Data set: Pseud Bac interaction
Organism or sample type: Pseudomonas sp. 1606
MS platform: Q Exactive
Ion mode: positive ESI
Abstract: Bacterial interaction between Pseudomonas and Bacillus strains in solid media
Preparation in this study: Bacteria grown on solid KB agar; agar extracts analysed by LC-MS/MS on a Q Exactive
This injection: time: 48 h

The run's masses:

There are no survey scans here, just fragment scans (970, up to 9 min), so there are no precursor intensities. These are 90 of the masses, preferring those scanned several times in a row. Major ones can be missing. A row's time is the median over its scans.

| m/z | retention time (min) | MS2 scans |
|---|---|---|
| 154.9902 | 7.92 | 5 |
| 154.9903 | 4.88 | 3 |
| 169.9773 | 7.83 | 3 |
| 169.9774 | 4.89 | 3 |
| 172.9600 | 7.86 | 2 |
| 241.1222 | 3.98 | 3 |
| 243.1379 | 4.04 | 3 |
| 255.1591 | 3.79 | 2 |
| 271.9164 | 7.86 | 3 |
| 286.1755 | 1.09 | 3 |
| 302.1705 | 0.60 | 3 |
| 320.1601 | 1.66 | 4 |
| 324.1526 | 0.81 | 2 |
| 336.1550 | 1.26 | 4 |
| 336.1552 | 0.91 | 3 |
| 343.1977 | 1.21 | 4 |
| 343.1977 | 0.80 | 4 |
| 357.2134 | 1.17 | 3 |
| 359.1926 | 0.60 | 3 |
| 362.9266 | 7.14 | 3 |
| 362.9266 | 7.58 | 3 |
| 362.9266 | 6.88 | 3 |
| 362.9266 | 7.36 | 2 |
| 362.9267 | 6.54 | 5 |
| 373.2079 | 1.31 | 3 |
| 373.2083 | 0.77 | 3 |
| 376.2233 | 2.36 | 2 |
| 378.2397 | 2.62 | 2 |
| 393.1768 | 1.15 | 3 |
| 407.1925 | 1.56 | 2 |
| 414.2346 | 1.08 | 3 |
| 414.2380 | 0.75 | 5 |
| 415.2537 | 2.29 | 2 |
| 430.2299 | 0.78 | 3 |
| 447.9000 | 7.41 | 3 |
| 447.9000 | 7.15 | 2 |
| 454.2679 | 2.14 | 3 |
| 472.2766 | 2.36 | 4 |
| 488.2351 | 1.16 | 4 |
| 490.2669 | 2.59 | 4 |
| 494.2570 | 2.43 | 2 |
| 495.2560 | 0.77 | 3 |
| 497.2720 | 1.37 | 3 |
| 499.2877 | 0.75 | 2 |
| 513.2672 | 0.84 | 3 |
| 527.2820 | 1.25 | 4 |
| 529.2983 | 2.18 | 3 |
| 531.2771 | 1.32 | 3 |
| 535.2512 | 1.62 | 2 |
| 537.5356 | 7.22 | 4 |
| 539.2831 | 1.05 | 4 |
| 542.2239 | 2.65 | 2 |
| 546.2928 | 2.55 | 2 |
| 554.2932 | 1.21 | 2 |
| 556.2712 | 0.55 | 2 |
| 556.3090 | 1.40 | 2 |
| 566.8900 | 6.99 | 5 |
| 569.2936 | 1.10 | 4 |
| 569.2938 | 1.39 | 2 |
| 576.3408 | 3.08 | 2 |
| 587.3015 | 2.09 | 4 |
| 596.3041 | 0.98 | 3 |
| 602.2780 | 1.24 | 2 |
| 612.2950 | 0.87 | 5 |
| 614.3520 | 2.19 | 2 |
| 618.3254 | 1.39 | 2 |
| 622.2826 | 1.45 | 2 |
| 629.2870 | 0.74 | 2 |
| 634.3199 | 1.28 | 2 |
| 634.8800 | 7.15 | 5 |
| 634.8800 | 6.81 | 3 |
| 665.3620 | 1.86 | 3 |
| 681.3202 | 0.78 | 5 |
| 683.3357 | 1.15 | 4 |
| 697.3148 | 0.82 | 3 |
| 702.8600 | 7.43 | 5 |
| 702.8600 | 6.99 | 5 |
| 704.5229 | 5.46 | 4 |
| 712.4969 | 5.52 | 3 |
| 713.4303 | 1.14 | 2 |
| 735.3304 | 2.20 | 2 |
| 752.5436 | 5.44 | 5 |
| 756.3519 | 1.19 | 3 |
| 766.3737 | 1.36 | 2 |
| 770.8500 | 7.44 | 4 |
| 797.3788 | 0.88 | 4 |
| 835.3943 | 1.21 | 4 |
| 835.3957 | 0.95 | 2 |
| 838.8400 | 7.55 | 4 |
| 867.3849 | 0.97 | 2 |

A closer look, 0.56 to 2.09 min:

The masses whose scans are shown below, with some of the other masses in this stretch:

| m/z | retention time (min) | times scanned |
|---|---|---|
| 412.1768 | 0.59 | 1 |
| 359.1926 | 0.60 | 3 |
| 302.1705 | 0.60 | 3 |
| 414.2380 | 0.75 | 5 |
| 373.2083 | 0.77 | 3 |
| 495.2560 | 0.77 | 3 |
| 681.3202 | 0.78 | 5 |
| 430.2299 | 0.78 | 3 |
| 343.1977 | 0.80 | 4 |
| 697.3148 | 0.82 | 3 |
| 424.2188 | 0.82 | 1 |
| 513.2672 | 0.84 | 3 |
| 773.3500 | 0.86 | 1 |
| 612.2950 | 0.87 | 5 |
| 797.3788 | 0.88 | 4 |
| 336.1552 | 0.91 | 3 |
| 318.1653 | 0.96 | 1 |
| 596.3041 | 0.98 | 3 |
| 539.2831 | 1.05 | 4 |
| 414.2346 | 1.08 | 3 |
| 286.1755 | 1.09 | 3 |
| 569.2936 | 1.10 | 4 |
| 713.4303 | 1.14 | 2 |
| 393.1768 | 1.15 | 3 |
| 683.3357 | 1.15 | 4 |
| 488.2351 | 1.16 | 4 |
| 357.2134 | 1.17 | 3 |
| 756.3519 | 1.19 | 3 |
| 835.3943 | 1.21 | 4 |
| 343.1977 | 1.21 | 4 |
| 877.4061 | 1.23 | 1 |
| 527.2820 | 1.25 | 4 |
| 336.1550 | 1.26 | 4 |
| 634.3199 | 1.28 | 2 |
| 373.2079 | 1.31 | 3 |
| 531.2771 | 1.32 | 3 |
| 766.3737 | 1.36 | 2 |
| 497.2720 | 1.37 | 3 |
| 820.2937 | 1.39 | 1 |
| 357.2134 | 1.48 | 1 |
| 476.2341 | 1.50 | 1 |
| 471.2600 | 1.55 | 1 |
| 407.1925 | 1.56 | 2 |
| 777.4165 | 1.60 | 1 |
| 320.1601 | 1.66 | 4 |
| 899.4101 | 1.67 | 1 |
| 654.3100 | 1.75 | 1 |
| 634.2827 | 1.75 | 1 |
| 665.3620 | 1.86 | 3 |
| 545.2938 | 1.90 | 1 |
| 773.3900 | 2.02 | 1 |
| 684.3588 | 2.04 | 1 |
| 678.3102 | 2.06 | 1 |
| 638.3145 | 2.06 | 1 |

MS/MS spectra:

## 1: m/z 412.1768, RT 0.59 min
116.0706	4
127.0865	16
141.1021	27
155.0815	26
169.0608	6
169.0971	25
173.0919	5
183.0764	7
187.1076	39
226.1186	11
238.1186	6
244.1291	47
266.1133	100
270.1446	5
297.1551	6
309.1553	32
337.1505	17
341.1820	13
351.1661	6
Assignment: Small ions: 173.0919 C7H13N2O3+, 169.0971 C8H13N2O2+, 169.0608 C7H9N2O3+, 155.0815 C7H11N2O2+, 141.1021 C7H13N2O+, 127.0865 C6H11N2O+.

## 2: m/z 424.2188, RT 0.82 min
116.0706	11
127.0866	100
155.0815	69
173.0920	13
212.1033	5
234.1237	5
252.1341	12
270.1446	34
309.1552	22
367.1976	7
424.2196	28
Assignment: Likely NCC(=O)N1CCCC1C(=O)N1CCCC1C(=O)NCC(=O)N1CCCC1C(=O)O or a close isomer (C19H29N5O6, [M+H]+). Estimated probability 0.74. Class: Polypeptides.
Fragment ions: 116.0706 C5H10NO2+ | 127.0866 C6H11N2O+ | 155.0815 C7H11N2O2+ | 173.0920 C7H13N2O3+ | 212.1033 C9H14N3O3+ | 234.1237 C12H16N3O2+ | 252.1341 C12H18N3O3+ | 270.1446 C12H20N3O4+ | 309.1552 C14H21N4O4+ | 367.1976 C17H27N4O5+ | 424.2196 precursor

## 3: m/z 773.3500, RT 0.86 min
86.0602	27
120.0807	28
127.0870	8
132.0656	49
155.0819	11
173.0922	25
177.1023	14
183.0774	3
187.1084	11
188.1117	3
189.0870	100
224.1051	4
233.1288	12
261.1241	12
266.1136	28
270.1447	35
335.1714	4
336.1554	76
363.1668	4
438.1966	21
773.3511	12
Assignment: Ion formula probably C40H49N6O10+. Estimated probability 0.83.
Fragment ions: 86.0602 C4H8NO+ | 120.0807 C8H10N+ | 127.0870 C6H11N2O+ | 132.0656 C5H10NO3+ | 155.0819 C7H11N2O2+ | 173.0922 C7H13N2O3+ | 177.1023 C10H13N2O+ | 187.1084 C8H15N2O3+ | 189.0870 C7H13N2O4+ | 233.1288 C13H17N2O2+ | 261.1241 C14H17N2O3+ | 266.1136 C12H16N3O4+ | 270.1447 C12H20N3O4+ | 336.1554 C16H22N3O5+ | 363.1668 C17H23N4O5+ | 438.1966 C19H28N5O7+ | 773.3511 precursor

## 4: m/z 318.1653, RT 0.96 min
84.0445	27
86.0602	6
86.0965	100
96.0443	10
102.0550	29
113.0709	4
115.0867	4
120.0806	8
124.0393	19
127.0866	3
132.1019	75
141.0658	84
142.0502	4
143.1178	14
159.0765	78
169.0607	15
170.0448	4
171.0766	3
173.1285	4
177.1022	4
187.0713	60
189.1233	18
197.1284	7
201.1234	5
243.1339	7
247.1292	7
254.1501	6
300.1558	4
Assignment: Tentatively Gly-Glu-Leu, CC(C)CC(NC(=O)C(CCC(=O)O)NC(=O)CN)C(=O)O or a related isomer (C13H23N3O6, [M+H]+). Estimated probability 0.51. Class: Carboxylic acids and derivatives.
Chance of each structure for C13H23N3O6 [M+H]+: Gly-Glu-Leu, CC(C)CC(NC(=O)C(CCC(=O)O)NC(=O)CN)C(=O)O, p=0.33 | Gly-Glu-Ile, CCC(C)C(NC(=O)C(CCC(=O)O)NC(=O)CN)C(=O)O, p=0.09 | something else, p=0.58
Fragment ions: 84.0445 C4H6NO+ | 86.0602 C4H8NO+ | 86.0965 C5H12N+ | 96.0443 C5H6NO+ | 102.0550 C4H8NO2+ | 113.0709 C5H9N2O+ | 120.0806 C8H10N+ | 124.0393 C6H6NO2+ | 132.1019 C6H14NO2+ | 141.0658 C6H9N2O2+ | 142.0502 C6H8NO3+ | 143.1178 C7H15N2O+ | 159.0765 C6H11N2O3+ | 169.0607 C7H9N2O3+ | 177.1022 C10H13N2O+ | 187.0713 C7H11N2O4+ | 189.1233 C8H17N2O3+ | 197.1284 C10H17N2O2+ | 201.1234 C9H17N2O3+ | 243.1339 C11H19N2O4+ | 247.1292 C10H19N2O5+ | 254.1501 C12H20N3O3+

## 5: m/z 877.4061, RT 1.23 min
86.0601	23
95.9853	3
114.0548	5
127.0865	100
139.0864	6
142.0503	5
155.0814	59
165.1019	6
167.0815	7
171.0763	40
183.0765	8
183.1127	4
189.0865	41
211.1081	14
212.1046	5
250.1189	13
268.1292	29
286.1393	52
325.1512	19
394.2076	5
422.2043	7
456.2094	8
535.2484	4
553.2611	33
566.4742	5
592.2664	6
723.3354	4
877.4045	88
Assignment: Tentatively NCC(=O)N1CCCC1C(=O)N1CC(O)CC1C(=O)NCC(=O)N1CCCC1C(=O)N1CC(O)CC1C(=O)NCC(=O)N1CCCC1C(=O)N1CC(O)CC1C(=O)NCC(=O)O or a related isomer (C38H56N10O14, [M+H]+). Estimated probability 0.52. Class: Polypeptides.
Chance of each structure for C38H56N10O14 [M+H]+: NCC(=O)N1CCCC1C(=O)N1CC(O)CC1C(=O)NCC(=O)N1CCCC1C(=O)N1CC(O)CC1C(=O)NCC(=O)N1CCCC1C(=O)N1CC(O)CC1C(=O)NCC(=O)O, p=0.38 | NCC(=O)N1CC(O)CC1C(=O)N1CCCC1C(=O)NCC(=O)N1CC(O)CC1C(=O)N1CCCC1C(=O)NCC(=O)N1CC(O)CC1C(=O)N1CCCC1C(=O)NCC(=O)O, p=0.12 | something else, p=0.50
Fragment ions: 86.0601 C4H8NO+ | 114.0548 C5H8NO2+ | 127.0865 C6H11N2O+ | 139.0864 C7H11N2O+ | 142.0503 C6H8NO3+ | 155.0814 C7H11N2O2+ | 165.1019 C9H13N2O+ | 167.0815 C8H11N2O2+ | 171.0763 C7H11N2O3+ | 183.0765 C8H11N2O3+ | 183.1127 C9H15N2O2+ | 189.0865 C7H13N2O4+ | 211.1081 C10H15N2O3+ | 250.1189 C12H16N3O3+ | 268.1292 C12H18N3O4+ | 286.1393 C12H20N3O5+ | 877.4045 precursor

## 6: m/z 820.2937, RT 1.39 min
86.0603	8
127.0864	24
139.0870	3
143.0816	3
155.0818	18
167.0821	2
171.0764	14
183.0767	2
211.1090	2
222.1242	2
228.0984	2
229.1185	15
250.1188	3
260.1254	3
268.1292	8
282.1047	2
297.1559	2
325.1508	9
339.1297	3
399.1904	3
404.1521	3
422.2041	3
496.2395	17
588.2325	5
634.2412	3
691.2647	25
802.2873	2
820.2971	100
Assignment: Small ions: 171.0764 C7H11N2O3+, 155.0818 C7H11N2O2+, 143.0816 C6H11N2O2+, 139.0870 C7H11N2O+, 127.0864 C6H11N2O+, 86.0603 C4H8NO+.

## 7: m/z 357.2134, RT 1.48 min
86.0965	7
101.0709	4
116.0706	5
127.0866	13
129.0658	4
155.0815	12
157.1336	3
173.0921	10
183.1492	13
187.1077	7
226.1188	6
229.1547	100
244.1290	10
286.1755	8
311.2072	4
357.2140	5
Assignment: Tentatively CCC(C)C(NC(=O)C1CCCN1C(=O)CNC(=O)C(C)N)C(=O)O or a related isomer (C16H28N4O5, [M+H]+). Estimated probability 0.52. Class: Polypeptides.
Chance of each structure for C16H28N4O5 [M+H]+: CCC(C)C(NC(=O)C1CCCN1C(=O)CNC(=O)C(C)N)C(=O)O, p=0.34 | CC(C)CC(NC(=O)C1CCCN1C(=O)CNC(=O)C(C)N)C(=O)O (in silico), p=0.04 | something else, p=0.62
Fragment ions: 86.0965 C5H12N+ | 116.0706 C5H10NO2+ | 127.0866 C6H11N2O+ | 129.0658 C5H9N2O2+ | 155.0815 C7H11N2O2+ | 173.0921 C7H13N2O3+ | 183.1492 C10H19N2O+ | 187.1077 C8H15N2O3+ | 226.1188 C10H16N3O3+ | 229.1547 C11H21N2O3+ | 244.1290 C10H18N3O4+ | 286.1755 C13H24N3O4+ | 357.2140 precursor

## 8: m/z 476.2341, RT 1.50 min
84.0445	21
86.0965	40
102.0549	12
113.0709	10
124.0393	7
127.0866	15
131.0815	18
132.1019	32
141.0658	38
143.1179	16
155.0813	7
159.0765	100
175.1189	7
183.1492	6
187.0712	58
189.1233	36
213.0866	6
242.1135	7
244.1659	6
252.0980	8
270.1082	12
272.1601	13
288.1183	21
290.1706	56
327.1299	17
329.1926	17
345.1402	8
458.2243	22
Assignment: Mass differences fit H2O to 458.2243. Small ions: 159.0765 C6H11N2O3+, 155.0813 C7H11N2O2+, 143.1179 C7H15N2O+, 141.0658 C6H9N2O2+, 132.1019 C6H14NO2+, 131.0815 C5H11N2O2+, 127.0866 C6H11N2O+, 124.0393 C6H6NO2+, 113.0709 C5H9N2O+, 102.0549 C4H8NO2+, 86.0965 C5H12N+, 84.0445 C4H6NO+. Commonly read as 86.0965 (leucine or isoleucine immonium), 84.0445 (glutamate or glutamine fragment), though other structures fit.

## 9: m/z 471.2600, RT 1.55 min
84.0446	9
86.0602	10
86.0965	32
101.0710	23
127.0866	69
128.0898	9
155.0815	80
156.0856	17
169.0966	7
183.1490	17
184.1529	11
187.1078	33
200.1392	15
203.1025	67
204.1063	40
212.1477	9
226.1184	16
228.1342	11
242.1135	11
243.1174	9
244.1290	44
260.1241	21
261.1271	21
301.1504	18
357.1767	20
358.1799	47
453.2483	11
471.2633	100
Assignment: Ranked ion formulas (unconfirmed): C25H35N4O5+, score 0.33. Mass differences fit H2O to 453.2483. Small ions: 155.0815 C7H11N2O2+, 127.0866 C6H11N2O+, 101.0710 C4H9N2O+, 86.0965 C5H12N+, 86.0602 C4H8NO+, 84.0446 C4H6NO+. Commonly read as 86.0965 (leucine or isoleucine immonium), though other structures fit.

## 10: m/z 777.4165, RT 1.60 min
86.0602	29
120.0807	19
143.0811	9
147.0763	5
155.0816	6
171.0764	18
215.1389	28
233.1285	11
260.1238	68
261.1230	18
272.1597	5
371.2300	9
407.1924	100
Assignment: Small ions: 171.0764 C7H11N2O3+, 155.0816 C7H11N2O2+, 147.0763 C5H11N2O3+, 143.0811 C6H11N2O2+, 120.0807 C8H10N+, 86.0602 C4H8NO+. Commonly read as 120.0807 (phenylalanine immonium), though other structures fit.

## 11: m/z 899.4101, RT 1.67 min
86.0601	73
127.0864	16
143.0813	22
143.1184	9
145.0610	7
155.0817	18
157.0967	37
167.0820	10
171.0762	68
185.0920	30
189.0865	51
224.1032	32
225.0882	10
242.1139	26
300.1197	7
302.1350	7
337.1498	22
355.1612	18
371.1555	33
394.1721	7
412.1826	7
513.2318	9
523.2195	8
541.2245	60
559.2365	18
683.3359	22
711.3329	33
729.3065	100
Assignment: Small ions: 171.0762 C7H11N2O3+, 167.0820 C8H11N2O2+, 155.0817 C7H11N2O2+, 145.0610 C5H9N2O3+, 143.1184 C7H15N2O+, 143.0813 C6H11N2O2+, 127.0864 C6H11N2O+, 86.0601 C4H8NO+.

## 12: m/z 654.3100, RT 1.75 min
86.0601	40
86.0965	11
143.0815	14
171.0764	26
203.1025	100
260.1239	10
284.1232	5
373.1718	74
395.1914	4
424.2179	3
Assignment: Small ions: 171.0764 C7H11N2O3+, 143.0815 C6H11N2O2+, 86.0965 C5H12N+, 86.0601 C4H8NO+.

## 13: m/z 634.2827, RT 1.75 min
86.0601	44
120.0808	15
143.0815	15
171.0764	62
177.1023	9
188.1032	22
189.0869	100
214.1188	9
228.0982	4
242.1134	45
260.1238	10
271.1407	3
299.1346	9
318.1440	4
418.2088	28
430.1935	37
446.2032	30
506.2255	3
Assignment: Likely formula C28H39N7O10 ([M+H]+, ion C28H40N7O10+). A better scan would help confirm this. Estimated probability 0.86.
Fragment ions: 86.0601 C4H8NO+ | 120.0808 C8H10N+ | 143.0815 C6H11N2O2+ | 171.0764 C7H11N2O3+ | 177.1023 C10H13N2O+ | 188.1032 C7H14N3O3+ | 189.0869 C7H13N2O4+ | 214.1188 C9H16N3O3+ | 242.1134 C10H16N3O4+ | 260.1238 C10H18N3O5+ | 430.1935 C17H28N5O8+

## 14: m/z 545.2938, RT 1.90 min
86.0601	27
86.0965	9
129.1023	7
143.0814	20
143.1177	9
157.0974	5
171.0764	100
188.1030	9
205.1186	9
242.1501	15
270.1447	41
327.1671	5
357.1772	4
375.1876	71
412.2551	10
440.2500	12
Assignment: Ion formula probably C23H41N6O9+. Another ion of the same compound would help confirm this. Estimated probability 0.51.
Fragment ions: 86.0601 C4H8NO+ | 86.0965 C5H12N+ | 129.1023 C6H13N2O+ | 143.0814 C6H11N2O2+ | 143.1177 C7H15N2O+ | 157.0974 C7H13N2O2+ | 171.0764 C7H11N2O3+ | 188.1030 C7H14N3O3+ | 205.1186 C8H17N2O4+ | 242.1501 C11H20N3O3+ | 270.1447 C12H20N3O4+ | 327.1671 C14H23N4O5+ | 375.1876 C15H27N4O7+ | 440.2500 C20H34N5O6+

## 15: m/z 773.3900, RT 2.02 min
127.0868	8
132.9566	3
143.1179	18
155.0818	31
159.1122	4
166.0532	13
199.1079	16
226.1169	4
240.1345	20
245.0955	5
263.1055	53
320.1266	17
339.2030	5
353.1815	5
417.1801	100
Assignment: Small ions: 155.0818 C7H11N2O2+, 143.1179 C7H15N2O+, 127.0868 C6H11N2O+.

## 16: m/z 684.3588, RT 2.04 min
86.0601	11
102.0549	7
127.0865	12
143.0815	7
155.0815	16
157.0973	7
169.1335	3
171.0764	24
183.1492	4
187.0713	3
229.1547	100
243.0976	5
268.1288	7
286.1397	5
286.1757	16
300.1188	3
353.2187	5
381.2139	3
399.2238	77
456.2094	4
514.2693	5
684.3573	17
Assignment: Small ions: 171.0764 C7H11N2O3+, 157.0973 C7H13N2O2+, 155.0815 C7H11N2O2+, 143.0815 C6H11N2O2+, 127.0865 C6H11N2O+, 102.0549 C4H8NO2+, 86.0601 C4H8NO+.

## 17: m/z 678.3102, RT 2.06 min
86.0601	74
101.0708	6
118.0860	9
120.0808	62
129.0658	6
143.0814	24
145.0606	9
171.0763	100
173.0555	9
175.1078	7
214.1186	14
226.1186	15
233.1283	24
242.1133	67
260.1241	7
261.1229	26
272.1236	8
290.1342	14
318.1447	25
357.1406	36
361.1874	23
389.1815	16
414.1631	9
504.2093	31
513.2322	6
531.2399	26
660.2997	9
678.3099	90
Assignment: Likely formula C30H43N7O11 ([M+H]+, ion C30H44N7O11+). Estimated probability 0.89. Class: Polypeptides.
Fragment ions: 86.0601 C4H8NO+ | 101.0708 C4H9N2O+ | 118.0860 C5H12NO2+ | 120.0808 C8H10N+ | 129.0658 C5H9N2O2+ | 143.0814 C6H11N2O2+ | 145.0606 C5H9N2O3+ | 171.0763 C7H11N2O3+ | 173.0555 C6H9N2O4+ | 175.1078 C7H15N2O3+ | 214.1186 C9H16N3O3+ | 226.1186 C10H16N3O3+ | 233.1283 C13H17N2O2+ | 242.1133 C10H16N3O4+ | 260.1241 C10H18N3O5+ | 261.1229 C14H17N2O3+ | 272.1236 C11H18N3O5+ | 290.1342 C11H20N3O6+ | 318.1447 C16H20N3O4+ | 361.1874 C18H25N4O4+ | 504.2093 C23H30N5O8+ | 531.2399 C21H35N6O10+ | 660.2997 C30H42N7O10+ | 678.3099 precursor

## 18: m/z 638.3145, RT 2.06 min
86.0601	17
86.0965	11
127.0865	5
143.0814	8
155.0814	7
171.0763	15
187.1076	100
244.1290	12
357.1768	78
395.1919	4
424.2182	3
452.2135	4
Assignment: Likely formula C28H43N7O10 ([M+H]+, ion C28H44N7O10+). Estimated probability 0.86.
Fragment ions: 86.0601 C4H8NO+ | 86.0965 C5H12N+ | 127.0865 C6H11N2O+ | 143.0814 C6H11N2O2+ | 155.0814 C7H11N2O2+ | 171.0763 C7H11N2O3+ | 187.1076 C8H15N2O3+ | 244.1290 C10H18N3O4+

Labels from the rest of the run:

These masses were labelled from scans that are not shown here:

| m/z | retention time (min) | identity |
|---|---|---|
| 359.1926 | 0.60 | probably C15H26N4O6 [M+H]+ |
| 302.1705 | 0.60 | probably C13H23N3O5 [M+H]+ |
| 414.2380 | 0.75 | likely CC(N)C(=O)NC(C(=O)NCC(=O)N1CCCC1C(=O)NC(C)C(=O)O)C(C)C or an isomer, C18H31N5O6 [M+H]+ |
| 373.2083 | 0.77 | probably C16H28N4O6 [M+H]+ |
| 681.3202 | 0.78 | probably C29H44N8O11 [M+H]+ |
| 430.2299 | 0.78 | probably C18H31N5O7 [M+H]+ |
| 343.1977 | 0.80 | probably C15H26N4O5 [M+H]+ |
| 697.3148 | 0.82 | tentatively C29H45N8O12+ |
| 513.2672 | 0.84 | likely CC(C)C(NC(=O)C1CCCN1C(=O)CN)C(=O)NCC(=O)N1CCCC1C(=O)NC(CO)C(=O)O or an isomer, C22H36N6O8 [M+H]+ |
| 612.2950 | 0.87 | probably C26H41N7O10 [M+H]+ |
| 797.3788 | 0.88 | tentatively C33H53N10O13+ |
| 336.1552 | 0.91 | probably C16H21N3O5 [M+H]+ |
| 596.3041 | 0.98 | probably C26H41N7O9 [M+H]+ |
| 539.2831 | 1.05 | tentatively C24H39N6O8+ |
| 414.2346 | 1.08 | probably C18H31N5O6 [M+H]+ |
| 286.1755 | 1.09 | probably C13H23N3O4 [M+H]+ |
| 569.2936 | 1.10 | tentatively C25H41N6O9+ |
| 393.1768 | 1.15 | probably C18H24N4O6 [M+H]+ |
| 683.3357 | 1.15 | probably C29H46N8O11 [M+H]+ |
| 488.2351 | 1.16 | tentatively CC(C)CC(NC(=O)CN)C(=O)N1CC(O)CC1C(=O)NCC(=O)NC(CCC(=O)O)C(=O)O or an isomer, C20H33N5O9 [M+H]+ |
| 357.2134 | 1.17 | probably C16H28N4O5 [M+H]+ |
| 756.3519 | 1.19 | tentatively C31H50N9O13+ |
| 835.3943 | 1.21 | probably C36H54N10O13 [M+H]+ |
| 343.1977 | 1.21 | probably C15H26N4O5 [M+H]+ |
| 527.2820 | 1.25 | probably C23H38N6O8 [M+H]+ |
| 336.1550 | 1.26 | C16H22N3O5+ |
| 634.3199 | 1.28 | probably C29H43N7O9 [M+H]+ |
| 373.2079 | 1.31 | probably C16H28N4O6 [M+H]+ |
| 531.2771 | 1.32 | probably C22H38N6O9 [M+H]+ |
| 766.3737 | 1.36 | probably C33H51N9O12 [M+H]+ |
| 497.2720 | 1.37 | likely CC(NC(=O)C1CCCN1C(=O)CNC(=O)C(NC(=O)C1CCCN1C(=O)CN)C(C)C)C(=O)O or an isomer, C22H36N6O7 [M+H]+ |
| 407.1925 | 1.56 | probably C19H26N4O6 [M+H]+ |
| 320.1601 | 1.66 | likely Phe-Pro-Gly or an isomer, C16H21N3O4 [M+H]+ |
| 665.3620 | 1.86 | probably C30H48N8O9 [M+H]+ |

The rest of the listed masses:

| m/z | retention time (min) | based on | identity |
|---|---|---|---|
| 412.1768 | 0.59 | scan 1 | unassigned |
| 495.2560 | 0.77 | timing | probably [M+H-H2O]+ of the molecule that gives 513.2672 (C22H36N6O8) |
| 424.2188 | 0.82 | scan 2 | likely NCC(=O)N1CCCC1C(=O)N1CCCC1C(=O)NCC(=O)N1CCCC1C(=O)O or an isomer, C19H29N5O6 [M+H]+ |
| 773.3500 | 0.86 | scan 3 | tentatively C40H49N6O10+ |
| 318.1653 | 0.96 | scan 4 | tentatively Gly-Glu-Leu or an isomer, C13H23N3O6 [M+H]+ |
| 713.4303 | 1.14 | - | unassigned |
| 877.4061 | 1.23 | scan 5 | tentatively NCC(=O)N1CCCC1C(=O)N1CC(O)CC1C(=O)NCC(=O)N1CCCC1C(=O)N1CC(O)CC1C(=O)NCC(=O)N1CCCC1C(=O)N1CC(O)CC1C(=O)NCC(=O)O or an isomer, C38H56N10O14 [M+H]+ |
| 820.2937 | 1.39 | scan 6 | unassigned |
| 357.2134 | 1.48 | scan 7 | tentatively CCC(C)C(NC(=O)C1CCCN1C(=O)CNC(=O)C(C)N)C(=O)O or an isomer, C16H28N4O5 [M+H]+ |
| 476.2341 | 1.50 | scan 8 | unassigned |
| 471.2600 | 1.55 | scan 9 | unassigned |
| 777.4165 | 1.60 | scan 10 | unassigned |
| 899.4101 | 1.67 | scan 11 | unassigned |
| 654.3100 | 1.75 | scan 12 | unassigned |
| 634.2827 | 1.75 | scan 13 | probably C28H39N7O10 [M+H]+ |
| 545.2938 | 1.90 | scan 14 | tentatively C23H41N6O9+ |
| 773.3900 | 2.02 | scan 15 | unassigned |
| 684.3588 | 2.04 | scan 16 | unassigned |
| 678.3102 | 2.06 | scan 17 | probably C30H43N7O11 [M+H]+ |
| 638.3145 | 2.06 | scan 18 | probably C28H43N7O10 [M+H]+ |

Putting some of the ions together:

- At 0.84 min, 2 masses probably come from one molecule, likely CC(C)C(NC(=O)C1CCCN1C(=O)CN)C(=O)NCC(=O)N1CCCC1C(=O)NC(CO)C(=O)O or an isomer (C22H36N6O8): 513.2672 [M+H]+ and 495.2560 [M+H-H2O]+.